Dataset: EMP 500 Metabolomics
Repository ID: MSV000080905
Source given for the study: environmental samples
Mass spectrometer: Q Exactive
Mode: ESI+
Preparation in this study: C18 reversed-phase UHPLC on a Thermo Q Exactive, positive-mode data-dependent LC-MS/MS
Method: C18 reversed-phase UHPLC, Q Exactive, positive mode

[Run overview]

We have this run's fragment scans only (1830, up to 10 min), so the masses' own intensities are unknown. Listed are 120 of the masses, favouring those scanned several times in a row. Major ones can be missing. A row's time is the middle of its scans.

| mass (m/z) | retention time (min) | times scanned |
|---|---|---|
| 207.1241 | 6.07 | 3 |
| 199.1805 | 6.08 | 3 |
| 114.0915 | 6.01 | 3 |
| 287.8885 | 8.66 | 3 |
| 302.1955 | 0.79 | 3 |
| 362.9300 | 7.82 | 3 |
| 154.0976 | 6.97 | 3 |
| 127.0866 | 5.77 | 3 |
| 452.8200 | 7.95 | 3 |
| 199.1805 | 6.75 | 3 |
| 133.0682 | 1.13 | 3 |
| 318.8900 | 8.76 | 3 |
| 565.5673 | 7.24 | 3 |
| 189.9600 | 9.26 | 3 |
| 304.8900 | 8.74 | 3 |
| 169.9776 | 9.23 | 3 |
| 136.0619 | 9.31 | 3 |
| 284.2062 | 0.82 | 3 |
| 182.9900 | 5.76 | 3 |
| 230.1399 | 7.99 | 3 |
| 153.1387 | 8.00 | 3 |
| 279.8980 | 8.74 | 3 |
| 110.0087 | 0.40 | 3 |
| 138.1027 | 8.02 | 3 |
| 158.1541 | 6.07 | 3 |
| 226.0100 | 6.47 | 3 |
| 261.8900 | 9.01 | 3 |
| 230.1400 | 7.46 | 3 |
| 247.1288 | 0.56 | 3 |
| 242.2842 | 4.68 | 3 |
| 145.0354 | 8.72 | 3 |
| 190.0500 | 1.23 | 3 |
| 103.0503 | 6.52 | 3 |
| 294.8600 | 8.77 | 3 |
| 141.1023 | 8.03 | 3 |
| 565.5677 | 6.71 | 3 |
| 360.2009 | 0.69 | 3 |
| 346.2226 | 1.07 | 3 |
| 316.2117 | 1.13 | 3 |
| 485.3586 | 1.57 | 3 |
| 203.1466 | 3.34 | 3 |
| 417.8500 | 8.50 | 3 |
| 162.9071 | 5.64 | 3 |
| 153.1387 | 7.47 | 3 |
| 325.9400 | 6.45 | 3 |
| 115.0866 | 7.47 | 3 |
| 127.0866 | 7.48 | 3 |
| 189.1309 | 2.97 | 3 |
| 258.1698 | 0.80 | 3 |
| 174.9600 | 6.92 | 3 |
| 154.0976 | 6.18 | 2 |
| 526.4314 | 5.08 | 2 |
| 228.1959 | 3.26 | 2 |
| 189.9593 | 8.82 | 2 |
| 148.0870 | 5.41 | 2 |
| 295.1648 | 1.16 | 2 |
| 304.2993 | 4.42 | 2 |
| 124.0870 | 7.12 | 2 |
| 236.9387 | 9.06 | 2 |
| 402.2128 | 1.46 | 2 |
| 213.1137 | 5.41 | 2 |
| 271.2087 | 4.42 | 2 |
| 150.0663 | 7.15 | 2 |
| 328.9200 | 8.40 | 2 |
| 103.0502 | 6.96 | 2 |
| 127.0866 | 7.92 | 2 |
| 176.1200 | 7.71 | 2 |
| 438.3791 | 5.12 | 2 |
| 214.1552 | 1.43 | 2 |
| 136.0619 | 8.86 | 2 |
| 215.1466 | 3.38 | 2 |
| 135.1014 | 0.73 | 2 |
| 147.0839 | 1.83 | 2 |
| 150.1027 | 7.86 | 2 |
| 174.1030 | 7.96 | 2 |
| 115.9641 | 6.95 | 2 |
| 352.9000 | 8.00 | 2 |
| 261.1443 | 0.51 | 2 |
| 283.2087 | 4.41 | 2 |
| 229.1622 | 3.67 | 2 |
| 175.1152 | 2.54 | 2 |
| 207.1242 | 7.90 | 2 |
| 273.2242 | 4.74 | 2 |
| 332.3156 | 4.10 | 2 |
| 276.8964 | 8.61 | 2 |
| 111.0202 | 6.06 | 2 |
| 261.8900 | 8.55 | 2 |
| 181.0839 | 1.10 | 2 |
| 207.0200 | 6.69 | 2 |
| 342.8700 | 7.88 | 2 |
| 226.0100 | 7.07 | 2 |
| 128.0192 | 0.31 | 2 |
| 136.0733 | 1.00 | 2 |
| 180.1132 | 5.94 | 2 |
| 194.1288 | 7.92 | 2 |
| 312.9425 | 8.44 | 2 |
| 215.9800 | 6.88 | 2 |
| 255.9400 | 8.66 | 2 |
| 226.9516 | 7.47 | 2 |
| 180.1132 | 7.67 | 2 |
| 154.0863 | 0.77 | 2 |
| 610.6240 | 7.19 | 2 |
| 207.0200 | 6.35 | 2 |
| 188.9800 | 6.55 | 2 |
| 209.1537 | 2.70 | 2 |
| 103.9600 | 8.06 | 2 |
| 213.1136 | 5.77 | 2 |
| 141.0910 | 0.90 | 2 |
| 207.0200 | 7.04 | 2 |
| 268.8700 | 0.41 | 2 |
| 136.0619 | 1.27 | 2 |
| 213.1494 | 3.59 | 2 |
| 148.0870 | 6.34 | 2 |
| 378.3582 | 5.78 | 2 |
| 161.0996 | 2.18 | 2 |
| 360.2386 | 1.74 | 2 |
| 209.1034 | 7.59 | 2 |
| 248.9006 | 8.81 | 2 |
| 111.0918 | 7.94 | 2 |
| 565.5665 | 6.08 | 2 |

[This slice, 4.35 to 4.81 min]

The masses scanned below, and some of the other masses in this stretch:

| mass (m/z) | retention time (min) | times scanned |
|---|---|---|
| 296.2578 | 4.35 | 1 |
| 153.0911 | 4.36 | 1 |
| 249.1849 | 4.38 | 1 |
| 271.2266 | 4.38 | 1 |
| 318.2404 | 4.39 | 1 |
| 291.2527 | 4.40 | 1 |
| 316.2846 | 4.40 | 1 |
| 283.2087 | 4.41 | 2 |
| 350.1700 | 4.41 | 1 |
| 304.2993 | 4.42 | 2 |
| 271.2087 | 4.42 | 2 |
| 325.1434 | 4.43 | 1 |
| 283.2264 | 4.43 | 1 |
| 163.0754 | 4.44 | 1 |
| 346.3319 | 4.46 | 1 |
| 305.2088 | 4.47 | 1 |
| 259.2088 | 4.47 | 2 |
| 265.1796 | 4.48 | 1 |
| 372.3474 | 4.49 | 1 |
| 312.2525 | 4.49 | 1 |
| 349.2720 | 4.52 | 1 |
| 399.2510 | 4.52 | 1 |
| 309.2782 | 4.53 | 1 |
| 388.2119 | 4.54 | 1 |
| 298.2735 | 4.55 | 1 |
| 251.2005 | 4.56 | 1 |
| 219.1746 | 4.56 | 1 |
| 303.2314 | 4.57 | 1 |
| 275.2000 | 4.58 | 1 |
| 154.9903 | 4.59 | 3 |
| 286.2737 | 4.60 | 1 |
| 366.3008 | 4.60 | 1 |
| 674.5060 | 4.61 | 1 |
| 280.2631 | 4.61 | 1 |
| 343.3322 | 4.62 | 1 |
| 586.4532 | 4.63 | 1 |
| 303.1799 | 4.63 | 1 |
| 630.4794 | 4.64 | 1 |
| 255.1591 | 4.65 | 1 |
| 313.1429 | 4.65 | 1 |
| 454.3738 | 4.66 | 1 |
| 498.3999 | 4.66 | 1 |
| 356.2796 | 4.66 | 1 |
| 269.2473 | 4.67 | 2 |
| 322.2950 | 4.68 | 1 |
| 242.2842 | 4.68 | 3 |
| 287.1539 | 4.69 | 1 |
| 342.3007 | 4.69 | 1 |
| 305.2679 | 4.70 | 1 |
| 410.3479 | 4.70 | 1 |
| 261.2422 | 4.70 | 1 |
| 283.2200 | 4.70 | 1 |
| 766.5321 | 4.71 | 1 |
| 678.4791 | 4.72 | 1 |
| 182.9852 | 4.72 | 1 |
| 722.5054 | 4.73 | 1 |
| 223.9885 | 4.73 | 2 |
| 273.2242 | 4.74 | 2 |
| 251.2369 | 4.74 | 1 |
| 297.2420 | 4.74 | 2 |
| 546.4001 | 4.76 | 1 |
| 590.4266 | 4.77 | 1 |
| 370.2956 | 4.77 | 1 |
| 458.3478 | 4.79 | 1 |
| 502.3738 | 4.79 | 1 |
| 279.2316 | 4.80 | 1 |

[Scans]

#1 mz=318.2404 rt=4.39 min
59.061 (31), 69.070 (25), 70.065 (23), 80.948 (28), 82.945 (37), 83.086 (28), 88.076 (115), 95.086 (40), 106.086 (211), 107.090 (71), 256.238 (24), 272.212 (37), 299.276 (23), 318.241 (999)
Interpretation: Composition C18H33NNaO2+; not identified further. This ion alone may not settle the call.
Peak formulas, by exact mass:
318.241: C18H33NNaO2+ (precursor)
106.086: C4H12NO2+
95.086: C7H11+
88.076: C4H10NO+
83.086: C6H11+
70.065: C4H8N+
69.070: C5H9+

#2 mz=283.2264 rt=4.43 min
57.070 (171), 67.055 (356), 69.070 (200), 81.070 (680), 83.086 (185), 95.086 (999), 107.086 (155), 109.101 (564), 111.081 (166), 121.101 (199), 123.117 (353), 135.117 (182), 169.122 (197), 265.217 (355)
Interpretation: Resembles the [M+H]+ spectrum of FA 16:1 (m/z 255.2319); the precursor differs by +CO. 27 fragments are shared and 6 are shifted. That gives C17H30O3 ([M+H]+). The link is tentative.
Peak formulas, by exact mass:
265.217: C17H29O2+
169.122: C10H17O2+
135.117: C10H15+
123.117: C9H15+
121.101: C9H13+
111.081: C7H11O+
109.101: C8H13+
107.086: C8H11+
95.086: C7H11+
83.086: C6H11+
81.070: C6H9+
69.070: C5H9+
67.055: C5H7+
57.070: C4H9+

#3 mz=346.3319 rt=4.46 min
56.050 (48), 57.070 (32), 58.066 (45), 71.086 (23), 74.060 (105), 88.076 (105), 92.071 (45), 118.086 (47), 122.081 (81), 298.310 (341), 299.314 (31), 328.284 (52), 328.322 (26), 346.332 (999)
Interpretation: Composition C20H44NO3+; not identified further. Likely class: Organonitrogen compounds.
Candidates, with the chance of each:
7% N,N-bis(2-hydroxyethyl)hexadecan-1-amine oxide, CCCCCCCCCCCCCCCC[N+]([O-])(CCO)CCO as [M+H]+
3% CCCCCCCCCCCCCCCC[N+](CO)(CO)CCO as [M]+ (in silico)
90% something else
Peak formulas, by exact mass:
346.332: C20H44NO3+ (precursor)
328.322: C20H42NO2+
298.310: C19H40NO+
122.081: C4H12NO3+
118.086: C5H12NO2+
92.071: C3H10NO2+
88.076: C4H10NO+
74.060: C3H8NO+
71.086: C5H11+
58.066: C3H8N+
57.070: C4H9+
56.050: C3H6N+

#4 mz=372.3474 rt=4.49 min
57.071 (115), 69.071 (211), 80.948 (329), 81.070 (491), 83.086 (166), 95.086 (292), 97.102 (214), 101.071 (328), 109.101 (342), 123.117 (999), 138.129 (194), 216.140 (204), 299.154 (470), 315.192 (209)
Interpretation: Ion formula probably C22H46NO3+.
Peak formulas, by exact mass:
123.117: C9H15+
109.101: C8H13+
97.102: C7H13+
95.086: C7H11+
83.086: C6H11+
81.070: C6H9+
69.071: C5H9+
57.071: C4H9+

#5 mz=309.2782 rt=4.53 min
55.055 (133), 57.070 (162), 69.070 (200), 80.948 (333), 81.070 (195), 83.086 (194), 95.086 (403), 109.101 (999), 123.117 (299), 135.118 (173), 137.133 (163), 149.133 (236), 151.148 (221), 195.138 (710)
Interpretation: Composition C20H37O2+; not identified further.
Candidates for C20H36O2 [M+H]+, with the chance of each:
14% Sclareol, C=CC(C)(O)CCC1C(C)(O)CCC2C(C)(C)CCCC21C
86% something else
Peak formulas, by exact mass:
195.138: C12H19O2+
151.148: C11H19+
149.133: C11H17+
137.133: C10H17+
135.118: C10H15+
123.117: C9H15+
109.101: C8H13+
95.086: C7H11+
83.086: C6H11+
81.070: C6H9+
69.070: C5H9+
57.070: C4H9+
55.055: C4H7+

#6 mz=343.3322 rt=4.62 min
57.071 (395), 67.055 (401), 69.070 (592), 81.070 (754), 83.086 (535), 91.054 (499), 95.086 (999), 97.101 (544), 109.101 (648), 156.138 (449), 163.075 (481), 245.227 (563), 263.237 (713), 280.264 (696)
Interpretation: Small ions: 109.101 C8H13+, 97.101 C7H13+, 95.086 C7H11+, 91.054 C7H7+, 83.086 C6H11+, 81.070 C6H9+, 69.070 C5H9+, 67.055 C5H7+, 57.071 C4H9+. Commonly read as 91.054 (benzyl or tropylium), though other structures fit. Ranked ion formulas (unconfirmed): C20H43N2O2+ 0.41.

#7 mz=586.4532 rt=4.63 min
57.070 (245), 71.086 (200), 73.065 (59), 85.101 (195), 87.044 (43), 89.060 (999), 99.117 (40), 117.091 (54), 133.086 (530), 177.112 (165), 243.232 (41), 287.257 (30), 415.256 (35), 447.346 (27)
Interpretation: Tentatively CCCCCCCCCCCOCCOCCOCCOCCOCCOCCOCCOCCOCCO or a related isomer (C29H60O10, [M+NH4]+).
Peak formulas, by exact mass:
243.232: C15H31O2+
177.112: C8H17O4+
133.086: C6H13O3+
117.091: C6H13O2+
89.060: C4H9O2+
87.044: C4H7O2+
85.101: C6H13+
73.065: C4H9O+
71.086: C5H11+
57.070: C4H9+

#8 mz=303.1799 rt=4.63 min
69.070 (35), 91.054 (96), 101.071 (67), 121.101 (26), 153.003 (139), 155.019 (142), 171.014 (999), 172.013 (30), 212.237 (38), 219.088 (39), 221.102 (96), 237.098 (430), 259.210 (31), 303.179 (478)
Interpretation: Ion formula probably C15H27O6+. This ion alone may not settle the call. Some main peaks are unassigned, so the spectrum may be mixed.

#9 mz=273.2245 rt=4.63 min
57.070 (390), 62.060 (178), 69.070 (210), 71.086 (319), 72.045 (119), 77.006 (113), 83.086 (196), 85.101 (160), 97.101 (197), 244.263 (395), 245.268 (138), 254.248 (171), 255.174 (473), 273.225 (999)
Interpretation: Small ions: 97.101 C7H13+, 85.101 C6H13+, 83.086 C6H11+, 72.045 C3H6NO+, 71.086 C5H11+, 69.070 C5H9+, 62.060 C2H8NO+, 57.070 C4H9+.

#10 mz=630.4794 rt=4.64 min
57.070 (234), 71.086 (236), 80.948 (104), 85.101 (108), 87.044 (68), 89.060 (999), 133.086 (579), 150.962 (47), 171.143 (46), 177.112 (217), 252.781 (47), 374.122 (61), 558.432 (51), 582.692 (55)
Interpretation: Tentatively CCCCCCCCCCCOCCOCCOCCOCCOCCOCCOCCOCCOCCOCCO or a related isomer (C31H64O11, [M+NH4]+). Likely class: Organooxygen compounds.
Peak formulas, by exact mass:
177.112: C8H17O4+
133.086: C6H13O3+
89.060: C4H9O2+
87.044: C4H7O2+
85.101: C6H13+
71.086: C5H11+
57.070: C4H9+

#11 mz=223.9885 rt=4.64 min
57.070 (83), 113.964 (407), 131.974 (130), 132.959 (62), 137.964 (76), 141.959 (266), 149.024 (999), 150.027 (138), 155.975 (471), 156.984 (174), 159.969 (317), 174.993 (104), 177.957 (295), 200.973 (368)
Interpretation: Reads as inorganic or metal-containing ion.

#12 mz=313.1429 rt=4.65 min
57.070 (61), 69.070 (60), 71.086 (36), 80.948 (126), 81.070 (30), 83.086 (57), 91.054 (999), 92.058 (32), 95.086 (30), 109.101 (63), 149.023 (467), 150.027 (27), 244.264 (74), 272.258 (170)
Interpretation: Likely Benzyl butyl phthalate, CCCCOC(=O)c1ccccc1C(=O)OCc1ccccc1 or a close isomer (C19H20O4, [M+H]+).
Peak formulas, by exact mass:
149.023: C8H5O3+
109.101: C8H13+
91.054: C7H7+
83.086: C6H11+
69.070: C5H9+
57.070: C4H9+

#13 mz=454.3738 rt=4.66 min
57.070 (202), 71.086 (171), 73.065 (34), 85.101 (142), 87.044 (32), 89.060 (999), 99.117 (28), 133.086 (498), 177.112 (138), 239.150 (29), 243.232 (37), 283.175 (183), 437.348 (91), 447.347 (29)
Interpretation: Tentatively CCCCCCCCCCCOCCOCCOCCOCCOCCOCCO or a related isomer (C23H48O7, [M+NH4]+). Likely class: Organooxygen compounds.
Peak formulas, by exact mass:
437.348: C23H49O7+
283.175: C12H27O7+
177.112: C8H17O4+
133.086: C6H13O3+
89.060: C4H9O2+
85.101: C6H13+
71.086: C5H11+
57.070: C4H9+

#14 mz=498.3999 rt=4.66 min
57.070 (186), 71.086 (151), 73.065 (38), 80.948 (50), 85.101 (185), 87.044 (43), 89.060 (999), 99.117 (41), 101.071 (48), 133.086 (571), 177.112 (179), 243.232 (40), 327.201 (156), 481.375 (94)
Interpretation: Tentatively CCCCCCCCCCCOCCOCCOCCOCCOCCOCCOCCO or a related isomer (C25H52O8, [M+NH4]+). Likely class: Organooxygen compounds.
Peak formulas, by exact mass:
481.375: C25H53O8+
327.201: C14H31O8+
177.112: C8H17O4+
133.086: C6H13O3+
99.117: C7H15+
89.060: C4H9O2+
87.044: C4H7O2+
85.101: C6H13+
71.086: C5H11+
57.070: C4H9+

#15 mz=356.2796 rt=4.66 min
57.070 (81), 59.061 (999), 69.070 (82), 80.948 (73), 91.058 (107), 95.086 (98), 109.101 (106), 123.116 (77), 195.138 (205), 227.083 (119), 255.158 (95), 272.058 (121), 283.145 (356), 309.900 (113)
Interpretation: Likely formula C20H34O4 ([M+NH4]+, ion C20H38NO4+). Some main peaks are unassigned, so the spectrum may be mixed.

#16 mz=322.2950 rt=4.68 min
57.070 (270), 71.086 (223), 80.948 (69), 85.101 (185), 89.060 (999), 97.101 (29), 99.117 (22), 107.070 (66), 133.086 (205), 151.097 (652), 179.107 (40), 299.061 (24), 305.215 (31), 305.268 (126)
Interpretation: Likely 2-[2-(2-undecoxyethoxy)ethoxy]ethanol, CCCCCCCCCCCOCCOCCOCCO or a close isomer (C17H36O4, [M+NH4]+). Likely class: Organooxygen compounds.
Peak formulas, by exact mass:
305.268: C17H37O4+
151.097: C6H15O4+
107.070: C4H11O3+
85.101: C6H13+
71.086: C5H11+
57.070: C4H9+

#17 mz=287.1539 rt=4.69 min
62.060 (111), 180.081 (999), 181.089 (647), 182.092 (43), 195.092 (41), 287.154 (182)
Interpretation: Likely formula C20H18N2 ([M+H]+, ion C20H19N2+).
Peak formulas, by exact mass:
287.154: C20H19N2+ (precursor)
195.092: C13H11N2+
181.089: C13H11N+•
180.081: C13H10N+

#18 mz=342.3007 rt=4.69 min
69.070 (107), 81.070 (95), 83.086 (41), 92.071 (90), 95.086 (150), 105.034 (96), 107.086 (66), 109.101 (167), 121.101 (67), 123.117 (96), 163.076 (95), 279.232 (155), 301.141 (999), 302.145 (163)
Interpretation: Likely formula C20H36O3 ([M+NH4]+, ion C20H40NO3+). Some main peaks are unassigned, so the spectrum may be mixed.

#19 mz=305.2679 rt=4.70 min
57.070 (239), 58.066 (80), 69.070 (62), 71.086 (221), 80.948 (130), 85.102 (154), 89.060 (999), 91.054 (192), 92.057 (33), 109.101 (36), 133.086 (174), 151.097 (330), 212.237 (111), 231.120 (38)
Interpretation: Elutes with scan 16, and the two masses fit one molecule, C17H36O4, as [M+NH4]+ there and [M+H]+ here. Tentatively 2-[2-(2-undecoxyethoxy)ethoxy]ethanol, CCCCCCCCCCCOCCOCCOCCO or a related isomer (C17H36O4, [M+H]+).
Peak formulas, by exact mass:
151.097: C6H15O4+
91.054: C7H7+
85.102: C6H13+
71.086: C5H11+
69.070: C5H9+
57.070: C4H9+

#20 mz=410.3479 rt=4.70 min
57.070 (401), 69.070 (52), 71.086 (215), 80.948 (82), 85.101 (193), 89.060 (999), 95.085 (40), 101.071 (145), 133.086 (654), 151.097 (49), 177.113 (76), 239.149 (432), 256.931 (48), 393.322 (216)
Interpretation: Tentatively 2-[2-[2-[2-(2-undecoxyethoxy)ethoxy]ethoxy]ethoxy]ethanol, CCCCCCCCCCCOCCOCCOCCOCCOCCO or a related isomer (C21H44O6, [M+NH4]+).
Peak formulas, by exact mass:
393.322: C21H45O6+
239.149: C10H23O6+
151.097: C6H15O4+
95.085: C7H11+
85.101: C6H13+
71.086: C5H11+
69.070: C5H9+
57.070: C4H9+

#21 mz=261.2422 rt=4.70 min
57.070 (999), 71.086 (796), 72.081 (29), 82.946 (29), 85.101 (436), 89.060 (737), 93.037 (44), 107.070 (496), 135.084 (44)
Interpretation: Likely 2-(2-undecoxyethoxy)ethanol, CCCCCCCCCCCOCCOCCO or a close isomer (C15H32O3, [M+H]+).
Peak formulas, by exact mass:
107.070: C4H11O3+
85.101: C6H13+
71.086: C5H11+
57.070: C4H9+

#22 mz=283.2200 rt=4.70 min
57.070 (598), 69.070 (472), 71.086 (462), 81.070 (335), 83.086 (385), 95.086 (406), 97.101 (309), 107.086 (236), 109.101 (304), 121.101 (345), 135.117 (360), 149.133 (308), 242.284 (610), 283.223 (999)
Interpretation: Small ions: 149.133 C11H17+, 135.117 C10H15+, 121.101 C9H13+, 109.101 C8H13+, 107.086 C8H11+, 97.101 C7H13+, 95.086 C7H11+, 83.086 C6H11+, 81.070 C6H9+, 71.086 C5H11+, 69.070 C5H9+, 57.070 C4H9+.

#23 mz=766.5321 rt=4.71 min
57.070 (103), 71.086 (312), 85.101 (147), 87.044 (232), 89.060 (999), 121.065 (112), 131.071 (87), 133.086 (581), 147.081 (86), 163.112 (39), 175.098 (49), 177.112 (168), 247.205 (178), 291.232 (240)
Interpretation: Tentatively CCCCCCCCCc1ccc(OCCOCCOCCOCCOCCOCCOCCOCCOCCOCCOCCOCCO)cc1 or a related isomer (C39H72O13, [M+NH4]+). Likely class: Phenol ethers.
Candidates for C39H72O13 [M+NH4]+, with the chance of each:
34% CCCCCCCCCc1ccc(OCCOCCOCCOCCOCCOCCOCCOCCOCCOCCOCCOCCO)cc1
10% CCCCCCC(C)(C)c1ccc(OCCOCCOCCOCCOCCOCCOCCOCCOCCOCCOCCOCCO)cc1
6% CCC(C)CCC(CC)c1ccc(OCCOCCOCCOCCOCCOCCOCCOCCOCCOCCOCCOCCO)cc1
3% CCCCC(CCCC)c1ccc(OCCOCCOCCOCCOCCOCCOCCOCCOCCOCCOCCOCCO)cc1
47% something else
Peak formulas, by exact mass:
291.232: C19H31O2+
247.205: C17H27O+
177.112: C8H17O4+
147.081: C10H11O+
133.086: C6H13O3+
131.071: C6H11O3+
121.065: C8H9O+
89.060: C4H9O2+
87.044: C4H7O2+
85.101: C6H13+
71.086: C5H11+
57.070: C4H9+

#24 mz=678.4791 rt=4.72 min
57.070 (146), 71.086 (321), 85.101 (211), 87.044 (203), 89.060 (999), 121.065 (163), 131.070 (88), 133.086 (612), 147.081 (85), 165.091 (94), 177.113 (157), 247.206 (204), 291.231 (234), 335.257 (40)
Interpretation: Tentatively CCCCCCCCCc1ccc(OCCOCCOCCOCCOCCOCCOCCOCCOCCOCCO)cc1 or a related isomer (C35H64O11, [M+NH4]+).
Candidates for C35H64O11 [M+NH4]+, with the chance of each:
18% CCCCCCCCCc1ccc(OCCOCCOCCOCCOCCOCCOCCOCCOCCOCCO)cc1
14% CCCCCCC(C)(C)c1ccc(OCCOCCOCCOCCOCCOCCOCCOCCOCCOCCO)cc1
6% CC(C)CC(C)CC(C)c1ccc(OCCOCCOCCOCCOCCOCCOCCOCCOCCOCCO)cc1
62% something else
Peak formulas, by exact mass:
335.257: C21H35O3+
291.231: C19H31O2+
247.206: C17H27O+
177.113: C8H17O4+
165.091: C10H13O2+
147.081: C10H11O+
133.086: C6H13O3+
131.070: C6H11O3+
121.065: C8H9O+
89.060: C4H9O2+
87.044: C4H7O2+
85.101: C6H13+
71.086: C5H11+
57.070: C4H9+

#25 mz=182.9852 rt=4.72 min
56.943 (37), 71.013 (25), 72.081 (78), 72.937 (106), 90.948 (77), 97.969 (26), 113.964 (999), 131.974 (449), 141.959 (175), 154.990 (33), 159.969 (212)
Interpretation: Reads as inorganic or metal-containing ion.

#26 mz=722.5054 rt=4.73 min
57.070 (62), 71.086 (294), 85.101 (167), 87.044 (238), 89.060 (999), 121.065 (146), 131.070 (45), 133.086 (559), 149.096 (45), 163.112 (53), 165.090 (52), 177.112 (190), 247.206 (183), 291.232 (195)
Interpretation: Tentatively CCCCCCCCCc1ccc(OCCOCCOCCOCCOCCOCCOCCOCCOCCOCCOCCO)cc1 or a related isomer (C37H68O12, [M+NH4]+). Likely class: Phenol ethers.
Candidates for C37H68O12 [M+NH4]+, with the chance of each:
37% CCCCCCCCCc1ccc(OCCOCCOCCOCCOCCOCCOCCOCCOCCOCCOCCO)cc1
11% CCCCCCC(C)(C)c1ccc(OCCOCCOCCOCCOCCOCCOCCOCCOCCOCCOCCO)cc1
6% CCC(C)CCC(CC)c1ccc(OCCOCCOCCOCCOCCOCCOCCOCCOCCOCCOCCO)cc1
46% something else
Peak formulas, by exact mass:
291.232: C19H31O2+
247.206: C17H27O+
177.112: C8H17O4+
165.090: C10H13O2+
163.112: C11H15O+
149.096: C10H13O+
133.086: C6H13O3+
131.070: C6H11O3+
121.065: C8H9O+
89.060: C4H9O2+
87.044: C4H7O2+
85.101: C6H13+
71.086: C5H11+
57.070: C4H9+

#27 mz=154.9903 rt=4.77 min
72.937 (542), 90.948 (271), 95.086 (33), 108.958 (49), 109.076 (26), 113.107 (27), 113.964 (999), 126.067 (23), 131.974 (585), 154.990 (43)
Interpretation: Reads as inorganic or metal-containing ion.

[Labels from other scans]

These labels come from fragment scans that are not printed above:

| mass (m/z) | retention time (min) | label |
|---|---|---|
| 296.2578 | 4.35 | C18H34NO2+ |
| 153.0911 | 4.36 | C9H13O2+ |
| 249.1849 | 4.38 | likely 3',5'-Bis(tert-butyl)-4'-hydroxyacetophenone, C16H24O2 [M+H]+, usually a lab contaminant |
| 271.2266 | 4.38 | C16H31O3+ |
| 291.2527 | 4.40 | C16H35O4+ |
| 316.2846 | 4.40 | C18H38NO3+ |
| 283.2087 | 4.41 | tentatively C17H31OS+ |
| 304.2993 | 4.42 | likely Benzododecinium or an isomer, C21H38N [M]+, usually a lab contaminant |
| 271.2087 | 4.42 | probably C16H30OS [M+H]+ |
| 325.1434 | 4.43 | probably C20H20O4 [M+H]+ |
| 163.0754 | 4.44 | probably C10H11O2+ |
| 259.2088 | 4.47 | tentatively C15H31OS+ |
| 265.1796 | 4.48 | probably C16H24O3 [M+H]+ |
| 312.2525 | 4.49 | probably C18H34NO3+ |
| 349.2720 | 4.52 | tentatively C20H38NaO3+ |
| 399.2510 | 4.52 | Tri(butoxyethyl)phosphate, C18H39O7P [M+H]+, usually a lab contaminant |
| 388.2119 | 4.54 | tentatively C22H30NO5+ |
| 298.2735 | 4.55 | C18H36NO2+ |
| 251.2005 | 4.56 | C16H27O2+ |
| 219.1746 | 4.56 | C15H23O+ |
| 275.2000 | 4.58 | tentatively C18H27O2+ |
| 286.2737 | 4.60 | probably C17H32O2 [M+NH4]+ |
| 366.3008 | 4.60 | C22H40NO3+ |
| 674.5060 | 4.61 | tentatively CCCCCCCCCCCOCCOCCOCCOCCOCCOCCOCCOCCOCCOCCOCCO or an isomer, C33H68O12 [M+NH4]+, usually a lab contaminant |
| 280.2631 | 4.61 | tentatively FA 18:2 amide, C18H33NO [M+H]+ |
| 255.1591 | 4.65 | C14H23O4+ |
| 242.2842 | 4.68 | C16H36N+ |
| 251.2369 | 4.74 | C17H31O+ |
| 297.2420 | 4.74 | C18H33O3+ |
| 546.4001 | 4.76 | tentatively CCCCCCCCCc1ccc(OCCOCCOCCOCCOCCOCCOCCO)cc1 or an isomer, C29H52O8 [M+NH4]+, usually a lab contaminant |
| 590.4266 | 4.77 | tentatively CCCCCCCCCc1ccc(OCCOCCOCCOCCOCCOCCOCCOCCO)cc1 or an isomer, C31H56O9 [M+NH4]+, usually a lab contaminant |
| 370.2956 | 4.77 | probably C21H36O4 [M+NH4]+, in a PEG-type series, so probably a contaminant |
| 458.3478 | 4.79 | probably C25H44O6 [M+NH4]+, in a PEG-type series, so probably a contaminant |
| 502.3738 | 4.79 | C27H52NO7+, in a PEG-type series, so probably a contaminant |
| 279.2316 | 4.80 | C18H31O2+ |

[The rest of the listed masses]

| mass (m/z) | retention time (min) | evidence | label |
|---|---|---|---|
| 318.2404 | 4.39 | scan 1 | probably C18H33NNaO2+ |
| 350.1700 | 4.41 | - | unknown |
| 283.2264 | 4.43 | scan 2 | probably C17H30O3 [M+H]+ |
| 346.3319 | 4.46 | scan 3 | C20H44NO3+ |
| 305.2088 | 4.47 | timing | probably [M+Na]+ of the molecule that gives 283.2264 (C17H30O3) |
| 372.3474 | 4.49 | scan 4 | tentatively C22H46NO3+ |
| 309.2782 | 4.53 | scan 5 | C20H37O2+ |
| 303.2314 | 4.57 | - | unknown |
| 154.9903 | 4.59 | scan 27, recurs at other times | probably an inorganic or metal-containing ion (perhaps background, or a peak's tail) |
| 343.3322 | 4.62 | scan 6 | unknown |
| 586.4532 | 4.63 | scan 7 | tentatively CCCCCCCCCCCOCCOCCOCCOCCOCCOCCOCCOCCOCCO or an isomer, C29H60O10 [M+NH4]+, usually a lab contaminant |
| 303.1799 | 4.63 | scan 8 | tentatively C15H27O6+ (the spectrum may be mixed) |
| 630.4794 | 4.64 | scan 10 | tentatively CCCCCCCCCCCOCCOCCOCCOCCOCCOCCOCCOCCOCCOCCO or an isomer, C31H64O11 [M+NH4]+, usually a lab contaminant |
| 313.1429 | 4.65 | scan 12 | likely Benzyl butyl phthalate or an isomer, C19H20O4 [M+H]+, usually a lab contaminant |
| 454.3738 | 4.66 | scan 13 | tentatively CCCCCCCCCCCOCCOCCOCCOCCOCCOCCO or an isomer, C23H48O7 [M+NH4]+, usually a lab contaminant |
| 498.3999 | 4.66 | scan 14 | tentatively CCCCCCCCCCCOCCOCCOCCOCCOCCOCCOCCO or an isomer, C25H52O8 [M+NH4]+, usually a lab contaminant |
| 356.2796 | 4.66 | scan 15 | probably C20H34O4 [M+NH4]+ (the spectrum may be mixed) |
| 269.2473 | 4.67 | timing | probably [M+H]+ of the molecule that gives 286.2737 (C17H32O2) |
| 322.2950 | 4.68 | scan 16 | likely 2-[2-(2-undecoxyethoxy)ethoxy]ethanol or an isomer, C17H36O4 [M+NH4]+, usually a lab contaminant |
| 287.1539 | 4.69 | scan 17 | probably C20H18N2 [M+H]+ |
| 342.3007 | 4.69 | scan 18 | probably C20H36O3 [M+NH4]+ (the spectrum may be mixed) |
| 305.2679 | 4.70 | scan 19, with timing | probably [M+H]+ of the molecule that gives 322.2950 (likely 2-[2-(2-undecoxyethoxy)ethoxy]ethanol or an isomer), usually a lab contaminant |
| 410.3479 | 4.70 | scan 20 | tentatively 2-[2-[2-[2-(2-undecoxyethoxy)ethoxy]ethoxy]ethoxy]ethanol or an isomer, C21H44O6 [M+NH4]+, usually a lab contaminant |
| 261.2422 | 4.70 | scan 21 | likely 2-(2-undecoxyethoxy)ethanol or an isomer, C15H32O3 [M+H]+, usually a lab contaminant |
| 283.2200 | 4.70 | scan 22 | unknown |
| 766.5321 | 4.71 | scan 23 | tentatively CCCCCCCCCc1ccc(OCCOCCOCCOCCOCCOCCOCCOCCOCCOCCOCCOCCO)cc1 or an isomer, C39H72O13 [M+NH4]+, usually a lab contaminant |
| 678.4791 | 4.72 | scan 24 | tentatively CCCCCCCCCc1ccc(OCCOCCOCCOCCOCCOCCOCCOCCOCCOCCO)cc1 or an isomer, C35H64O11 [M+NH4]+, usually a lab contaminant |
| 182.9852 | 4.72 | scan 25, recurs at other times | probably an inorganic or metal-containing ion (perhaps background, or a peak's tail) |
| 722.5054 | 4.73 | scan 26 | tentatively CCCCCCCCCc1ccc(OCCOCCOCCOCCOCCOCCOCCOCCOCCOCCOCCO)cc1 or an isomer, C37H68O12 [M+NH4]+, usually a lab contaminant |
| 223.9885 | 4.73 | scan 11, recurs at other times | probably an inorganic or metal-containing ion (perhaps background, or a peak's tail) |
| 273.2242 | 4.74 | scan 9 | unknown |

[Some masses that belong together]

- At 4.43 min, 2 masses probably come from one molecule, C17H30O3: 283.2264 [M+H]+ and 305.2088 [M+Na]+.
- At 4.60 min, 2 masses probably come from one molecule, C17H32O2: 286.2737 [M+NH4]+ and 269.2473 [M+H]+.
- At 4.68 min, 2 masses probably come from one molecule, likely 2-[2-(2-undecoxyethoxy)ethoxy]ethanol or an isomer (C17H36O4), usually a lab contaminant: 322.2950 [M+NH4]+ and 305.2679 [M+H]+.